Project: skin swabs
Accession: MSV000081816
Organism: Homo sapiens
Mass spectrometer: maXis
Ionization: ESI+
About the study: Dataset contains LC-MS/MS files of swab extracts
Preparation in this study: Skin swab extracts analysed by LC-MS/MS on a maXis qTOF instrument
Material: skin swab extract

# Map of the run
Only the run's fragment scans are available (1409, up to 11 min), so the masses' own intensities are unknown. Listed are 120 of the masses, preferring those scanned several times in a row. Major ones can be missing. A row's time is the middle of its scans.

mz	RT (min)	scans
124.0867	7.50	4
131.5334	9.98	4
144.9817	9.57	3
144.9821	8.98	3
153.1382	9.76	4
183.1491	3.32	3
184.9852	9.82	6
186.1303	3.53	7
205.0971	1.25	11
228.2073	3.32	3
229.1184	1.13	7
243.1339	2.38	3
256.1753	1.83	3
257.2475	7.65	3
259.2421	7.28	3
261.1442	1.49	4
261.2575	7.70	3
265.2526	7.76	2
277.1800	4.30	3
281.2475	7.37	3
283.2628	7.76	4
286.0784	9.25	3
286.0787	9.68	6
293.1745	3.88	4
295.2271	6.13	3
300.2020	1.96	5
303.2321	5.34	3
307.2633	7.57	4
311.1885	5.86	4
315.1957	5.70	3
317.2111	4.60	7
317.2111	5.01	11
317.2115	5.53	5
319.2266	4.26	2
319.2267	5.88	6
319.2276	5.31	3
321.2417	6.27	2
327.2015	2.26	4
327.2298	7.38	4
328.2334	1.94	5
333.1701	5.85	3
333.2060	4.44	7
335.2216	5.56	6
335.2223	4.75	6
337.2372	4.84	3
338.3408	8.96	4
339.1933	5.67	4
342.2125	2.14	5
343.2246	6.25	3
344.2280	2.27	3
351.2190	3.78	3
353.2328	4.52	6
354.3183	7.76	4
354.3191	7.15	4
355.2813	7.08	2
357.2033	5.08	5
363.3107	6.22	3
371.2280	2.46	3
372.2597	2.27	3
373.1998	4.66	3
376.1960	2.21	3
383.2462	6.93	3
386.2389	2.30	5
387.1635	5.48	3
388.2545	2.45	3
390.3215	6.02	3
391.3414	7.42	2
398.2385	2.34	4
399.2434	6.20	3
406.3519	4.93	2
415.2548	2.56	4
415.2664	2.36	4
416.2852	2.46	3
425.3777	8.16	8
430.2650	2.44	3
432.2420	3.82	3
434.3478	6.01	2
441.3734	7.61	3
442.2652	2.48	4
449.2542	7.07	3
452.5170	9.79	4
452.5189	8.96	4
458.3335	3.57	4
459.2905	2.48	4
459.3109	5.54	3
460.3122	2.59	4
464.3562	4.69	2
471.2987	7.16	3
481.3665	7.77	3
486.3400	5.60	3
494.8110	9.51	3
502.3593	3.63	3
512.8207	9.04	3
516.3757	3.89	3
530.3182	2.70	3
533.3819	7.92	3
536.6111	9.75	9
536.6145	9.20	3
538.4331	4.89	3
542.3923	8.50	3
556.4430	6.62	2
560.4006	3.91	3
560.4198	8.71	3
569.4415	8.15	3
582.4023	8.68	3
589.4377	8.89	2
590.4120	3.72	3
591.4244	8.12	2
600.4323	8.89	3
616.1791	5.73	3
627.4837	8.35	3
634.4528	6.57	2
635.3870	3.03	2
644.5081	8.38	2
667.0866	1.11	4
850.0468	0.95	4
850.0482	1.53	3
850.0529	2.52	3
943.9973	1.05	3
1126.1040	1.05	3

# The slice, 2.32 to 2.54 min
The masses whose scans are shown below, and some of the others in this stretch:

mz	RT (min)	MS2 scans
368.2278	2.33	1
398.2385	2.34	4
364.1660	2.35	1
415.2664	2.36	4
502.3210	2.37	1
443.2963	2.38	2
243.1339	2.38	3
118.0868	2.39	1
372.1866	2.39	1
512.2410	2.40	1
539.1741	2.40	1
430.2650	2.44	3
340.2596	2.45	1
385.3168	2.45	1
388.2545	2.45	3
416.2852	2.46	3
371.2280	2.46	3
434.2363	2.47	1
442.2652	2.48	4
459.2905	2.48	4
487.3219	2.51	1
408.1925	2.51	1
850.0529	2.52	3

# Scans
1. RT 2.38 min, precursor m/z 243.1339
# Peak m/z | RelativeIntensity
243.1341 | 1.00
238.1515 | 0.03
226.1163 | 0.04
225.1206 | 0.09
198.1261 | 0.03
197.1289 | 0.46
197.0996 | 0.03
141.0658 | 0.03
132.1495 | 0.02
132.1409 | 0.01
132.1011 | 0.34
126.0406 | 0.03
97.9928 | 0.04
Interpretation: Ion formula C11H19N2O4+; adduct and structure open. Likely class: Carboxylic acids and derivatives.
Peak formulas, by exact mass: 132.1011: C6H14NO2+; 141.0658: C6H9N2O2+; 197.1289: C10H17N2O2+ (CH2O2 lost); 225.1206: C11H17N2O3+ (H2O lost); 243.1341: C11H19N2O4+ precursor

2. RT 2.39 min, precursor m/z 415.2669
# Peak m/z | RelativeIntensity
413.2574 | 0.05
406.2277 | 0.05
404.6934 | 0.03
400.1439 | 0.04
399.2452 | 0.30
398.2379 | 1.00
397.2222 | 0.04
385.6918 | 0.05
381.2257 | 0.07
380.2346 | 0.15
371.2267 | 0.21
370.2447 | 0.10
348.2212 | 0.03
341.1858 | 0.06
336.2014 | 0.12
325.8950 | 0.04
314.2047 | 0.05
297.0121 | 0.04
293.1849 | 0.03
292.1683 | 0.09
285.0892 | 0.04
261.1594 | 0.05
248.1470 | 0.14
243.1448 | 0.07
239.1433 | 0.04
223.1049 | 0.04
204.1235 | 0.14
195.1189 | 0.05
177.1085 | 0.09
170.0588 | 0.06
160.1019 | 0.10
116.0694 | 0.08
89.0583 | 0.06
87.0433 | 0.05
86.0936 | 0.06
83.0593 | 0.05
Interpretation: Tentative composition C17H39N2O9+.
Candidates for C17H35NO9 [M+NH4]+, with the chance of each: O=CNCCOCCOCCOCCOCCOCCOCCOCCO (in silico), p=0.06; O=CN(CCOCCOCCOCCO)CCOCCOCCOCCO (in silico), p=0.06; not listed, p=0.88
Peak formulas, by exact mass: 83.0593: C4H7N2+; 87.0433: C4H7O2+; 89.0583: C4H9O2+; 116.0694: C5H10NO2+; 170.0588: C11H8NO+; 204.1235: C9H18NO4+; 336.2014: C15H30NO7+; 370.2447: C16H36NO8+ (CH3NO lost); 371.2267: C16H35O9+ (CH4N2 lost); 381.2257: C16H33N2O8+; 398.2379: C17H36NO9+ (NH3 lost)

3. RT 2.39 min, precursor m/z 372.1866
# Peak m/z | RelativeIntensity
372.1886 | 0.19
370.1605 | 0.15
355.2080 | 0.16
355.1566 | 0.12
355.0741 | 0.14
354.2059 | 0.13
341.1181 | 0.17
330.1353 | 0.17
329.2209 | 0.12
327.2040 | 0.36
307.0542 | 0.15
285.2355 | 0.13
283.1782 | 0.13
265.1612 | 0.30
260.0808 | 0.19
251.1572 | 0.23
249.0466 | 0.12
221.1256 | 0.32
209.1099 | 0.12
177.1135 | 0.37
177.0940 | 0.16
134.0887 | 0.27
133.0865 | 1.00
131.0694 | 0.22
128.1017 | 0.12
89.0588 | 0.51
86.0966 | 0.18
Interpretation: Low-mass fragments fit 89.0588 C4H9O2+, 86.0966 C5H12N+. Possible markers: 89.0588 (polyethylene glycol unit), 86.0966 (leucine or isoleucine immonium). Formula: undetermined. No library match.

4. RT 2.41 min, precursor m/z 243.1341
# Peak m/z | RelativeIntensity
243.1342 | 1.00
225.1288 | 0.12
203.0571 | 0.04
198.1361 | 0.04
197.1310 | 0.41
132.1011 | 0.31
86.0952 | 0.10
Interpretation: Ion formula C11H19N2O4+; adduct and structure open. A better scan would help confirm this.

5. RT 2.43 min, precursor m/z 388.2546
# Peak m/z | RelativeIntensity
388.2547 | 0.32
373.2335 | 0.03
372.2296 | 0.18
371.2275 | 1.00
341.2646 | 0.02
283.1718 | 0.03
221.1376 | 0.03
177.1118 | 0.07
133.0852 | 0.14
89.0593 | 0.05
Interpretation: [M+NH4]+ of C16H34O9, probably Octaethylene glycol, OCCOCCOCCOCCOCCOCCOCCOCCO. Likely class: Organooxygen compounds.
Candidates for C16H34O9 [M+NH4]+, with the chance of each: Octaethylene glycol, OCCOCCOCCOCCOCCOCCOCCOCCO, p=0.89; not listed, p=0.11
Peak formulas, by exact mass: 89.0593: C4H9O2+ (*CCOCCO); 133.0852: C6H13O3+ (*CCOCCOCCO); 177.1118: C8H17O4+ (*CCOCCOCCOCCO); 371.2275: C16H35O9+ (NH3 lost); 388.2547: C16H38NO9+ precursor

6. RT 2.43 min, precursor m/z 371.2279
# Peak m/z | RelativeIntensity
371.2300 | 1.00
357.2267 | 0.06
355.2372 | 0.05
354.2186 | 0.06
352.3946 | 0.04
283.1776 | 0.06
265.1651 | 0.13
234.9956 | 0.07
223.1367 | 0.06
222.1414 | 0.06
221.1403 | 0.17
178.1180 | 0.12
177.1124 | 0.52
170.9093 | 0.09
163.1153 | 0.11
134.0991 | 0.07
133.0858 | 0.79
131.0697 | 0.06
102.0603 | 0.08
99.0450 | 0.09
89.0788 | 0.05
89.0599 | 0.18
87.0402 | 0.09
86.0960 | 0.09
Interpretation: Elutes with scan 5, and together they fit one molecule, C16H34O9, as [M+NH4]+ there and [M+H]+ here. Without that clue: Low-mass fragments fit 89.0599 C4H9O2+, 86.0960 C5H12N+. Possible markers: 89.0599 (polyethylene glycol unit). Formula: undetermined. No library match.

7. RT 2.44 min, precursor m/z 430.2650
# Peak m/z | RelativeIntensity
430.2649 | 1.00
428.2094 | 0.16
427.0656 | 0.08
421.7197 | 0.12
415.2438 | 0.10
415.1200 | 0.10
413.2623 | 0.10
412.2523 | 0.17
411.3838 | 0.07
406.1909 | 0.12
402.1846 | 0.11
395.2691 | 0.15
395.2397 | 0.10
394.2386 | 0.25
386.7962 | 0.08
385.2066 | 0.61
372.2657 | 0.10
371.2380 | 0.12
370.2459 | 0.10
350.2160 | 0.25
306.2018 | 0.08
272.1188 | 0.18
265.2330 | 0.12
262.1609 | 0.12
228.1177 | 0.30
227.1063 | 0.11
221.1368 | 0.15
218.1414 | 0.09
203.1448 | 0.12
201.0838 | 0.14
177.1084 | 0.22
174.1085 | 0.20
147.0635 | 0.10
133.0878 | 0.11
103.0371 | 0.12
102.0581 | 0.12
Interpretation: Precursor loses H2O to 412.2523, C2H7N to 385.2066, C2H4O2 to 370.2459. Low-mass fragments fit 103.0371 C4H7O3+. Formula: undetermined. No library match.

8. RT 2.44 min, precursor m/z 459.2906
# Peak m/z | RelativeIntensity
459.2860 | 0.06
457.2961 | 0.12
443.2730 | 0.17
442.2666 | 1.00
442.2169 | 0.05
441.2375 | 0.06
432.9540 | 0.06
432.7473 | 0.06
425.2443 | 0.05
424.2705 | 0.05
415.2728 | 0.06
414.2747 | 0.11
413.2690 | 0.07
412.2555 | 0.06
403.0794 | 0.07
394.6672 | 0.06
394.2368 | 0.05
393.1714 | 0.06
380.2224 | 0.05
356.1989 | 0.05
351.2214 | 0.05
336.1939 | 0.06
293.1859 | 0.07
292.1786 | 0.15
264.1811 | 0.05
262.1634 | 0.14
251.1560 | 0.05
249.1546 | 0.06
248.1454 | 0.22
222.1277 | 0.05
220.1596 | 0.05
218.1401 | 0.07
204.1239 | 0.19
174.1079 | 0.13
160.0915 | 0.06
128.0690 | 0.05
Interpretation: Precursor loses NH3 to 442.2666. Candidate ion formulas, none certain: C23H43N2O5S+, score 0.14; C25H39N4O4+, score 0.13. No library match.

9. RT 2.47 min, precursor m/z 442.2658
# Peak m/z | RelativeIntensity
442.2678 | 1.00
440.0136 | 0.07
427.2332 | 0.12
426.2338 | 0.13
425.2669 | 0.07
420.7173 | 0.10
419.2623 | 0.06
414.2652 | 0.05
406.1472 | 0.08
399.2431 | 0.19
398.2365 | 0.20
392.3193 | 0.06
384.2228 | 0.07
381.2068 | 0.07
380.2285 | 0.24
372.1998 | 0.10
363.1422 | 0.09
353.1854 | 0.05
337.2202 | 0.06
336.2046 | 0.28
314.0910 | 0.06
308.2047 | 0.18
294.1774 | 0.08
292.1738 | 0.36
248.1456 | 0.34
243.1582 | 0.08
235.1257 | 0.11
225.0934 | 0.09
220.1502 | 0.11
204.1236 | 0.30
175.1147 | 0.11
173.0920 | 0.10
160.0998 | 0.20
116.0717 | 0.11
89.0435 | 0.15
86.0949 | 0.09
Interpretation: Ion C19H40NO10+, likely [M+H]+ of C19H39NO10; structure open. A better scan would help confirm this.
Candidates for C19H39NO10 [M+H]+, with the chance of each: O=CN(CCOCCOCCOCCO)CCOCCOCCOCCOCCO (in silico), p=0.13; not listed, p=0.87
Peak formulas, by exact mass: 86.0949: C5H12N+; 116.0717: C5H10NO2+; 204.1236: C9H18NO4+; 243.1582: C13H23O4+; 292.1738: C13H26NO6+; 308.2047: C14H30NO6+; 336.2046: C15H30NO7+; 337.2202: C16H33O7+; 372.1998: C18H30NO7+; 380.2285: C17H34NO8+ (C2H6O2 lost); 384.2228: C16H34NO9+ (C3H6O lost); 398.2365: C17H36NO9+ (C2H4O lost); 414.2652: C18H40NO9+ (CO lost); 426.2338: C18H36NO10+ (CH4 lost); 442.2678: C19H40NO10+ precursor

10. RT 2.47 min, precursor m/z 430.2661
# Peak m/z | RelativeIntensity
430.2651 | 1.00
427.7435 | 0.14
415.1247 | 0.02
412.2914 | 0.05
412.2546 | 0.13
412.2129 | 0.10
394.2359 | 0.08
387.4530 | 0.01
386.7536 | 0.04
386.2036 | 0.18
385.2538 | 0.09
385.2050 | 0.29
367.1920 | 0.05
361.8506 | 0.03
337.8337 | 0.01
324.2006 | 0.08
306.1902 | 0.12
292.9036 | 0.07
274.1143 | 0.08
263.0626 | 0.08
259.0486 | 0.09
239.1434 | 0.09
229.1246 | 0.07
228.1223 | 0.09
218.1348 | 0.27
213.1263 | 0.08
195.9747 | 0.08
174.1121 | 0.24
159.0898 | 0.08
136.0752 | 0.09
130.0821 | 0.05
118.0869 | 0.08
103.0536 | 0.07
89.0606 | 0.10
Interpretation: Precursor loses H2O to 412.2546, C2H7N to 385.2050. Low-mass fragments fit 118.0869 C5H12NO2+, 89.0606 C4H9O2+. Possible markers: 89.0606 (polyethylene glycol unit). Formula: undetermined. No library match.

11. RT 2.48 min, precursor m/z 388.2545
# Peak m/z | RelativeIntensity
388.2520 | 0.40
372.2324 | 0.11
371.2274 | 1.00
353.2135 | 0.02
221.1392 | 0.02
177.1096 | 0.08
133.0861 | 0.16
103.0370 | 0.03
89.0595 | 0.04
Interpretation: [M+NH4]+ of C16H34O9, probably Octaethylene glycol, OCCOCCOCCOCCOCCOCCOCCOCCO.
Candidates for C16H34O9 [M+NH4]+, with the chance of each: Octaethylene glycol, OCCOCCOCCOCCOCCOCCOCCOCCO, p=0.89; not listed, p=0.11
Peak formulas, by exact mass: 89.0595: C4H9O2+ (*CCOCCO); 133.0861: C6H13O3+ (*CCOCCOCCO); 371.2274: C16H35O9+ (NH3 lost); 388.2520: C16H38NO9+ precursor

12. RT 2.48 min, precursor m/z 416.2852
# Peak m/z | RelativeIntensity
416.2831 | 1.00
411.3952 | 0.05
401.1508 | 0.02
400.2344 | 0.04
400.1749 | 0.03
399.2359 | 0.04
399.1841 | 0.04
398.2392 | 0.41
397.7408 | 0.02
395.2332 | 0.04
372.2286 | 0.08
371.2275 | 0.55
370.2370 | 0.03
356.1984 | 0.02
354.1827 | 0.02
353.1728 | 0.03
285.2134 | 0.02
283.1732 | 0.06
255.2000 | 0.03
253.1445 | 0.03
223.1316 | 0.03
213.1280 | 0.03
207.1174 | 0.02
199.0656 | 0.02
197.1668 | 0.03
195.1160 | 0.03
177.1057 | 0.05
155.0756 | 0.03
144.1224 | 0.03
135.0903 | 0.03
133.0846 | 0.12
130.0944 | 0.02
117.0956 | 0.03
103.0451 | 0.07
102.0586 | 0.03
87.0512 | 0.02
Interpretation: Precursor loses C2H7N to 371.2275. Low-mass fragments fit 144.1224 C5H14N5+. Formula: undetermined. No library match.

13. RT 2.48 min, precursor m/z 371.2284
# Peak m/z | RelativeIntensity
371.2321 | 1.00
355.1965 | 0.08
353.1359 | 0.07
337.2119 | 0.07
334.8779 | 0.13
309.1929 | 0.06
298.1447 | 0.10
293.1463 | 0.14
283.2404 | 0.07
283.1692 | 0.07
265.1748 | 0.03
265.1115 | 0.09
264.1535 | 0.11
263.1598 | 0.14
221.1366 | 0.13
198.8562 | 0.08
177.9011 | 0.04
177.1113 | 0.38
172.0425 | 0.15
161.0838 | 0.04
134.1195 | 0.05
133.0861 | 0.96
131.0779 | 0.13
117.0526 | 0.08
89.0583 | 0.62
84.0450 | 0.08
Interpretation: Elutes with scan 5, and together they fit one molecule, C16H34O9, as [M+NH4]+ there and [M+H]+ here. From this scan alone: Low-mass fragments fit 117.0526 C5H9O3+, 89.0583 C4H9O2+, 84.0450 C4H6NO+. Possible markers: 89.0583 (polyethylene glycol unit). Formula: undetermined. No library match.

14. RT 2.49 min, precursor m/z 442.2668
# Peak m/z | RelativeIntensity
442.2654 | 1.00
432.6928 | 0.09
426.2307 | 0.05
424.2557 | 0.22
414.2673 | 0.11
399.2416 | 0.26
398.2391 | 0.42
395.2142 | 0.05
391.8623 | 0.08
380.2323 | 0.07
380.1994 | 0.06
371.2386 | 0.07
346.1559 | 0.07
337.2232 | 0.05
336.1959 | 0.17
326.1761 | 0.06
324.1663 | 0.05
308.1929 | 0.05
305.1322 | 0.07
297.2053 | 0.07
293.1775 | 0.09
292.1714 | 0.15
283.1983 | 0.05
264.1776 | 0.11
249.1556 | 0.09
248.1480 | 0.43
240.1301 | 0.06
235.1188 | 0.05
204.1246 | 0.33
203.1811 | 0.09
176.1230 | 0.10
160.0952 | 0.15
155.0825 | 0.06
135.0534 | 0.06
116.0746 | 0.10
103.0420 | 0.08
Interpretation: Ion C19H40NO10+, likely [M+H]+ of C19H39NO10; structure open. A better scan would help confirm this.
Candidates for C19H39NO10 [M+H]+, with the chance of each: O=CN(CCOCCOCCOCCO)CCOCCOCCOCCOCCO (in silico), p=0.13; not listed, p=0.87
Peak formulas, by exact mass: 160.0952: C7H14NO3+; 203.1811: C15H23+; 204.1246: C9H18NO4+; 235.1188: C10H19O6+; 248.1480: C11H22NO5+; 264.1776: C12H26NO5+; 293.1775: C17H25O4+; 297.2053: C17H29O4+; 324.1663: C13H26NO8+; 337.2232: C16H33O7+; 398.2391: C17H36NO9+ (C2H4O lost); 414.2673: C18H40NO9+ (CO lost); 424.2557: C19H38NO9+ (H2O lost); 426.2307: C18H36NO10+ (CH4 lost); 442.2654: C19H40NO10+ precursor

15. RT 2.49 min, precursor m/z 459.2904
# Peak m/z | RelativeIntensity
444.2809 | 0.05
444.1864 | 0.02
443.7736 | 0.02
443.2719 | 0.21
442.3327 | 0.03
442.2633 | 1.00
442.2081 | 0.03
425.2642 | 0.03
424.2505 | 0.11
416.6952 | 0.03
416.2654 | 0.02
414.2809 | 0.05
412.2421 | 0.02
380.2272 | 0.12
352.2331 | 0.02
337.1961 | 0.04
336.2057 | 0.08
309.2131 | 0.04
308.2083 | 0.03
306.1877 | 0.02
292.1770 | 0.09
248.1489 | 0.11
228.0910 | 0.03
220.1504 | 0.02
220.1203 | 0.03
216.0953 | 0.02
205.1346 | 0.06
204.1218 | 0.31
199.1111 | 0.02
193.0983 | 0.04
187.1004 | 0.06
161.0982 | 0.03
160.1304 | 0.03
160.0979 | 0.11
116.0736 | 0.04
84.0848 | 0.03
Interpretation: Elutes with scan 9, and together they fit one molecule, C19H39NO10, as [M+H]+ there and [M+NH4]+ here. Going by this scan only: Precursor loses NH3 to 442.2633, H2O + NH3 to 424.2505. Formula: undetermined. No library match.

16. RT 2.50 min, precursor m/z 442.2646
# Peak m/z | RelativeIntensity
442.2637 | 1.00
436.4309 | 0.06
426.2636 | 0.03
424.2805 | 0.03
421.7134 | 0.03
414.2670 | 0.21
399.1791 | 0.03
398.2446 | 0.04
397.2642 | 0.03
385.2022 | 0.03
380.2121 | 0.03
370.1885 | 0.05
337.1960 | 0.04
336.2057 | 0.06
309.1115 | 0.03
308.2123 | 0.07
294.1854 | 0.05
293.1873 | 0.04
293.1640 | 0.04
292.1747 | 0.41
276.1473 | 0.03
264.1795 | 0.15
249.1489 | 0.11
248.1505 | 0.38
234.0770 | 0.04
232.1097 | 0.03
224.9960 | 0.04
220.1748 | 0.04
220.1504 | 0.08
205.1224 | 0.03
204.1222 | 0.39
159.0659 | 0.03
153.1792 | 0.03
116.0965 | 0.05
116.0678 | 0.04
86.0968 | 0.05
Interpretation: Ion C19H40NO10+, likely [M+H]+ of C19H39NO10; structure open. A better scan would help confirm this.
Candidates for C19H39NO10 [M+H]+, with the chance of each: O=CN(CCOCCOCCOCCO)CCOCCOCCOCCOCCO (in silico), p=0.13; not listed, p=0.87
Peak formulas, by exact mass: 86.0968: C5H12N+; 159.0659: C7H11O4+; 204.1222: C9H18NO4+; 205.1224: C13H17O2+; 234.0770: C12H12NO4+; 248.1505: C11H22NO5+; 264.1795: C12H26NO5+; 292.1747: C13H26NO6+; 385.2022: C16H33O10+ (C3H7N lost); 414.2670: C18H40NO9+ (CO lost); 442.2637: C19H40NO10+ precursor

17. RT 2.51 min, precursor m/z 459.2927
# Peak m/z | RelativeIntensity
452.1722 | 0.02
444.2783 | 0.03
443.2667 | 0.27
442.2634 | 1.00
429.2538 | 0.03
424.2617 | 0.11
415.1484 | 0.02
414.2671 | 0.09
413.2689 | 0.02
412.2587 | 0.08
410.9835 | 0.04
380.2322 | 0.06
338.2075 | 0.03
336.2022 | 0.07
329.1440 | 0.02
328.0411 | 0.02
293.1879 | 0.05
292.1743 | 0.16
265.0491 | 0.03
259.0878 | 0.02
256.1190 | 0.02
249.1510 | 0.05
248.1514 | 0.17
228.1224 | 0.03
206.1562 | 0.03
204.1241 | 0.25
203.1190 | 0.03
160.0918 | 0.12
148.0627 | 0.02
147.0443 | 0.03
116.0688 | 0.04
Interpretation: Appears at about the same time as scan 9, and the two masses fit one molecule, C19H39NO10, as [M+H]+ there and [M+NH4]+ here. The ion is then C19H43N2O10+.
Peak formulas, by exact mass: 116.0688: C5H10NO2+; 204.1241: C9H18NO4+; 414.2671: C18H40NO9+ (CH3NO lost); 442.2634: C19H40NO10+ (NH3 lost)

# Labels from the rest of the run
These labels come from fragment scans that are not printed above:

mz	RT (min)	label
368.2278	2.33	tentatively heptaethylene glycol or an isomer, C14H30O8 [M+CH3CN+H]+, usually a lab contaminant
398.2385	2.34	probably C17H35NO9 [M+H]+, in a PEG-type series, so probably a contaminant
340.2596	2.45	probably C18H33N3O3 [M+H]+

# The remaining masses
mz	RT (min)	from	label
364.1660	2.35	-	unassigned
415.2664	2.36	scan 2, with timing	probably [M+NH4]+ of the molecule that gives 398.2385 (C17H35NO9), in a PEG-type series, so probably a contaminant
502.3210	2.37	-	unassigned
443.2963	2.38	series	likely an ethoxylated polymer, in a series with steps of C2H4O
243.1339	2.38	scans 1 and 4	C11H19N2O4+
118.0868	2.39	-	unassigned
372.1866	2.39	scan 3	unassigned
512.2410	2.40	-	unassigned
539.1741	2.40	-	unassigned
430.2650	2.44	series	likely an ethoxylated polymer, in a series with steps of C2H4O
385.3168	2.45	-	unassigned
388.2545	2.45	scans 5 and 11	likely Octaethylene glycol, C16H34O9 [M+NH4]+, usually a lab contaminant
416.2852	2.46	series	likely an ethoxylated polymer, in a series with steps of C2H4O
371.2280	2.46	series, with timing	probably [M+H]+ of the molecule that gives 388.2545 (likely Octaethylene glycol), usually a lab contaminant
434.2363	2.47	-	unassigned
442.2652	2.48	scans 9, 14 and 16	probably C19H39NO10 [M+H]+, in a PEG-type series, so probably a contaminant
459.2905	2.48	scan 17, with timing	probably [M+NH4]+ of the molecule that gives 442.2652 (C19H39NO10), in a PEG-type series, so probably a contaminant
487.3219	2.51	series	likely an ethoxylated polymer, in a series with steps of C2H4O
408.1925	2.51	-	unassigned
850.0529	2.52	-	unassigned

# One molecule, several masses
- At 2.34 min, 2 masses probably come from one molecule, C17H35NO9, in a PEG-type series, so probably a contaminant: 398.2385 [M+H]+ and 415.2664 [M+NH4]+.
- At 2.45 min, 2 masses probably come from one molecule, likely Octaethylene glycol (C16H34O9), usually a lab contaminant: 388.2545 [M+NH4]+ and 371.2280 [M+H]+.
- At 2.48 min, 2 masses probably come from one molecule, C19H39NO10, in a PEG-type series, so probably a contaminant: 442.2652 [M+H]+ and 459.2905 [M+NH4]+.